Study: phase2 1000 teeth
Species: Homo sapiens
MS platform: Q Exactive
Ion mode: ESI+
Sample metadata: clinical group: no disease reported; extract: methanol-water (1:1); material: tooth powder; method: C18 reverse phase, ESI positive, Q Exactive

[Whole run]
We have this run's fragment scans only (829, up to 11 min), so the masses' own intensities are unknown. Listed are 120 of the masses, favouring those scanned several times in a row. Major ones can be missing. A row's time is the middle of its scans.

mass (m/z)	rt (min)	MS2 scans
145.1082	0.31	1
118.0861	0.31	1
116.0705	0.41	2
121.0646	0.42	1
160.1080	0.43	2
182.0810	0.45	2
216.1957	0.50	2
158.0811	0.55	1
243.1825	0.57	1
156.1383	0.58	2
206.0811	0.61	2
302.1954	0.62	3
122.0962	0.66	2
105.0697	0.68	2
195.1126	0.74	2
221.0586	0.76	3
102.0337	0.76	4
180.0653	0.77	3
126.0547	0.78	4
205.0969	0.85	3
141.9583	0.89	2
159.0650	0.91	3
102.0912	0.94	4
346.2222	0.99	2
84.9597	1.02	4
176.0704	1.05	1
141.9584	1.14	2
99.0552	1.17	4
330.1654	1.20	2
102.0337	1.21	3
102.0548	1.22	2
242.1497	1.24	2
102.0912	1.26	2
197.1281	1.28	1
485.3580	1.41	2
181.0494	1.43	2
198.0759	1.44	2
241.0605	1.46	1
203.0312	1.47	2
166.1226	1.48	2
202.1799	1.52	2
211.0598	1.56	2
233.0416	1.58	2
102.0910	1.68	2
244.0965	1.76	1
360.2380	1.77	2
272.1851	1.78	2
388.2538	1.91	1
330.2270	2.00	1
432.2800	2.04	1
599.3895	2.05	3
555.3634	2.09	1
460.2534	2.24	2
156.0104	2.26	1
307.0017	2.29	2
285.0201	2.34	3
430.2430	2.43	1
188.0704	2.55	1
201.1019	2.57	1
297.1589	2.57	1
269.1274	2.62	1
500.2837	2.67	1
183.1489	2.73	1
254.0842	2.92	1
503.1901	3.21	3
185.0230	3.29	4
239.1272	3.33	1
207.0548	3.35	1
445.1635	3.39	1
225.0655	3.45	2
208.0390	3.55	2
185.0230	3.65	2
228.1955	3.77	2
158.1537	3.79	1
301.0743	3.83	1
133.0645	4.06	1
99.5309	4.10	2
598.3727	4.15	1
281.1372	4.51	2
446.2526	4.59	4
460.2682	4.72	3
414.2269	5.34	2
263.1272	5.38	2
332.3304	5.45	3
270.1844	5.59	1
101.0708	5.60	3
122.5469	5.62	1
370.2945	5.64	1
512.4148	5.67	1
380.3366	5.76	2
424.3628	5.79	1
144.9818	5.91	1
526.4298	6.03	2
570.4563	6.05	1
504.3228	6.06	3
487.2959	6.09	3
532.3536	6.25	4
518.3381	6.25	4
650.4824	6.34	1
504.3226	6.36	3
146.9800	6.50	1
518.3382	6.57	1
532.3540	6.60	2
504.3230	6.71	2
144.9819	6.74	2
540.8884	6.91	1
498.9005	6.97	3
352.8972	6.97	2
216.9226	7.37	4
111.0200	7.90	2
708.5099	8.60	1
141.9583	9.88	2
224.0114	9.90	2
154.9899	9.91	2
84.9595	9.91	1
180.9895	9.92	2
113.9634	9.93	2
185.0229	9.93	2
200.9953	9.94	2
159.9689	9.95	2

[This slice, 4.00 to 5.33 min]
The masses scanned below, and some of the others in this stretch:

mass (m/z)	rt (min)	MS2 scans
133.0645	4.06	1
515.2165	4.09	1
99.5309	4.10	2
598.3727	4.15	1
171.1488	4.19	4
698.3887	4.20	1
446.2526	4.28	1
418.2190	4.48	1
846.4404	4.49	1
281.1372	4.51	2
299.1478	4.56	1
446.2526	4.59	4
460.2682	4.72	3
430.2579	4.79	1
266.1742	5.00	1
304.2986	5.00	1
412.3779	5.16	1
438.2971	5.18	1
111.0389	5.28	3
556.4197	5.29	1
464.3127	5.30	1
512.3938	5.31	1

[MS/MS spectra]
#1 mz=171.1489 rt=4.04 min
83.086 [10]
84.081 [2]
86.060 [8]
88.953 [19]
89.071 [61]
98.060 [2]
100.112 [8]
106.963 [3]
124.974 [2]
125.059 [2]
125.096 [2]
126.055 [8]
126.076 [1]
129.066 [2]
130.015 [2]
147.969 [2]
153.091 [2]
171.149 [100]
Ion C9H19N2O+, likely [M+H]+ of C9H18N2O; structure open.
Candidates for C9H18N2O [M+H]+, with the chance of each:
- 2-amino-N-cyclohexylpropanamide, CC(N)C(=O)NC1CCCCC1 0.14
- 1-Cyclohexyl-3-ethylurea, CCNC(=O)NC1CCCCC1 0.06
- something else 0.80
Peak assignments:
- 171.149 C9H19N2O+ (precursor)
- 100.112 C6H14N+ (C3H5NO lost)
- 89.071 C3H9N2O+ (C6H10 lost)
- 86.060 C4H8NO+ (C5H11N lost)
- 83.086 C6H11+ (C3H8N2O lost)

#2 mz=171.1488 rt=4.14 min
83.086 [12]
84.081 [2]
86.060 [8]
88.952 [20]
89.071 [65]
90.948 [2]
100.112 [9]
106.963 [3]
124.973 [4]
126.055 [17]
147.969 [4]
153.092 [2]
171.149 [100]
Ion C9H19N2O+, likely [M+H]+ of C9H18N2O; structure open.
Candidates for C9H18N2O [M+H]+, with the chance of each:
- 2-amino-N-cyclohexylpropanamide, CC(N)C(=O)NC1CCCCC1 0.14
- 1-Cyclohexyl-3-ethylurea, CCNC(=O)NC1CCCCC1 0.06
- something else 0.80
Peak assignments:
- 171.149 C9H19N2O+ (precursor)
- 100.112 C6H14N+ (C3H5NO lost)
- 89.071 C3H9N2O+ (C6H10 lost)
- 86.060 C4H8NO+ (C5H11N lost)
- 83.086 C6H11+ (C3H8N2O lost)

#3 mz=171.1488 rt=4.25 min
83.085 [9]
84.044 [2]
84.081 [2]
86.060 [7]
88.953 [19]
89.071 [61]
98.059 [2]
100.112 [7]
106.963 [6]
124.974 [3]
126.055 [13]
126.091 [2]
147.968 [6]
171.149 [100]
Ion C9H19N2O+, likely [M+H]+ of C9H18N2O; structure open.
Candidates for C9H18N2O [M+H]+, with the chance of each:
- 2-amino-N-cyclohexylpropanamide, CC(N)C(=O)NC1CCCCC1 0.14
- 1-Cyclohexyl-3-ethylurea, CCNC(=O)NC1CCCCC1 0.06
- something else 0.80
Peak assignments:
- 171.149 C9H19N2O+ (precursor)
- 100.112 C6H14N+ (C3H5NO lost)
- 89.071 C3H9N2O+ (C6H10 lost)
- 86.060 C4H8NO+ (C5H11N lost)
- 83.085 C6H11+ (C3H8N2O lost)

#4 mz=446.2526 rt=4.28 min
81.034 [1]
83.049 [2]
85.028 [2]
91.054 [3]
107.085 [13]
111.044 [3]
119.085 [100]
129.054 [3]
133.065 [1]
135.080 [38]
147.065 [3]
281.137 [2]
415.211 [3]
Composition C25H36NO6+; not identified further.
Peak assignments:
- 135.080 C9H11O+
- 119.085 C9H11+
- 107.085 C8H11+

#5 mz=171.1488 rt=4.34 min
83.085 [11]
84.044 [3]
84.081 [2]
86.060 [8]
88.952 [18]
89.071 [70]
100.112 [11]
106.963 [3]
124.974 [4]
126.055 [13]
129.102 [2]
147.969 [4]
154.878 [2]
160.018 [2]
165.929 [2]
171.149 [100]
Ion C9H19N2O+, likely [M+H]+ of C9H18N2O; structure open.
Candidates for C9H18N2O [M+H]+, with the chance of each:
- 2-amino-N-cyclohexylpropanamide, CC(N)C(=O)NC1CCCCC1 0.14
- 1-Cyclohexyl-3-ethylurea, CCNC(=O)NC1CCCCC1 0.06
- something else 0.80
Peak assignments:
- 171.149 C9H19N2O+ (precursor)
- 100.112 C6H14N+ (C3H5NO lost)
- 89.071 C3H9N2O+ (C6H10 lost)
- 86.060 C4H8NO+ (C5H11N lost)
- 83.085 C6H11+ (C3H8N2O lost)

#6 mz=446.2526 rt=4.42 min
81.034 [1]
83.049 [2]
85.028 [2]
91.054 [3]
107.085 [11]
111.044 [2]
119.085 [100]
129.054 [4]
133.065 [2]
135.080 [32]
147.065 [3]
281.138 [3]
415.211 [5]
Composition C25H36NO6+; not identified further.
Peak assignments:
- 415.211 C24H31O6+ (CH5N lost)
- 135.080 C9H11O+
- 119.085 C9H11+
- 107.085 C8H11+

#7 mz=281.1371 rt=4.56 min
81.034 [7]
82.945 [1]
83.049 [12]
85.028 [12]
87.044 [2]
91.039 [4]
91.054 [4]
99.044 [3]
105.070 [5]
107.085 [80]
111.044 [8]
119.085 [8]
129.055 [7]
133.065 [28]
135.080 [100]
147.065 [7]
Composition C15H21O5+; not identified further.
Peak assignments:
- 147.065 C6H11O4+
- 135.080 C9H11O+
- 133.065 C9H9O+
- 129.055 C6H9O3+
- 119.085 C9H11+
- 111.044 C6H7O2+
- 107.085 C8H11+
- 105.070 C8H9+
- 91.039 C3H7O3+
- 85.028 C4H5O2+
- 83.049 C5H7O+
- 81.034 C5H5O+

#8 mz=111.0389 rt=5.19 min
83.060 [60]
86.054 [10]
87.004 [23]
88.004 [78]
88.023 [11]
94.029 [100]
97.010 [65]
No confident formula. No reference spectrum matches.

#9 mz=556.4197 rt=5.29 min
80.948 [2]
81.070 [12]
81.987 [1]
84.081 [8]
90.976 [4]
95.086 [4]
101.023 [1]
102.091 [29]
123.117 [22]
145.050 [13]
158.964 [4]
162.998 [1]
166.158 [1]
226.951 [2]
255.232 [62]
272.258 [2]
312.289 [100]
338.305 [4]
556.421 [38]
Ion C31H58NO7+, likely [M+H]+ of C31H57NO7; structure open.
Candidates for C31H57NO7 [M+H]+, with the chance of each:
- CCCCCCCCCCCCCC(=O)OCCN1C(C)(C)CC(OC(=O)CCC(=O)OCCO)CC1(C)C (in silico) 0.18
- something else 0.82
Peak assignments:
- 556.421 C31H58NO7+ (precursor)
- 338.305 C21H40NO2+
- 312.289 C19H38NO2+
- 255.232 C16H31O2+
- 145.050 C6H9O4+
- 123.117 C9H15+
- 102.091 C5H12NO+
- 84.081 C5H10N+
- 81.070 C6H9+

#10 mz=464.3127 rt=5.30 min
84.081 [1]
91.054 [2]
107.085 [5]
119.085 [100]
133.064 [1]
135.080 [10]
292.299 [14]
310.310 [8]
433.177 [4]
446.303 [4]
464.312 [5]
A weak lead: LPE O-18:2, C23H46NO6P, [M+H]+.
Peak assignments:
- 464.312 C23H47NO6P+ (precursor)
- 310.310 C20H40NO+
- 292.299 C20H38N+
- 135.080 C9H11O+
- 119.085 C9H11+
- 107.085 C8H11+

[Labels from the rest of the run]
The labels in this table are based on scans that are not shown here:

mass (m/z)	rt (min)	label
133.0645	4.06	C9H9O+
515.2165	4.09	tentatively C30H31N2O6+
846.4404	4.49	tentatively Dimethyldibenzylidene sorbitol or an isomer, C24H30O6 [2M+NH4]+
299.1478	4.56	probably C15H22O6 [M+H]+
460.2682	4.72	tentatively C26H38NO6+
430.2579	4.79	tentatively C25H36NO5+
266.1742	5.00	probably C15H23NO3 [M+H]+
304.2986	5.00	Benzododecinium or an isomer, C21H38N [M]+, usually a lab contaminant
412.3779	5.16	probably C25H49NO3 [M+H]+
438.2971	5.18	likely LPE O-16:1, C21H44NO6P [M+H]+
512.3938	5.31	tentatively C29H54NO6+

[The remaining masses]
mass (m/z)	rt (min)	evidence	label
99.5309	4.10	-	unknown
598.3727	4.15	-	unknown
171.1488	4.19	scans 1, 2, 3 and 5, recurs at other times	probably C9H18N2O [M+H]+ (perhaps background, or a peak's tail)
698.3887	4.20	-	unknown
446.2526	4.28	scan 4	C25H36NO6+
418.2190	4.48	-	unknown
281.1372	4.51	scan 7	C15H21O5+
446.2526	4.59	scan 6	C25H36NO6+
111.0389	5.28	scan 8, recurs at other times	unknown (perhaps background, or a peak's tail)
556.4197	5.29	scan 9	probably C31H57NO7 [M+H]+
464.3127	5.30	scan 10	tentatively LPE O-18:2, C23H46NO6P [M+H]+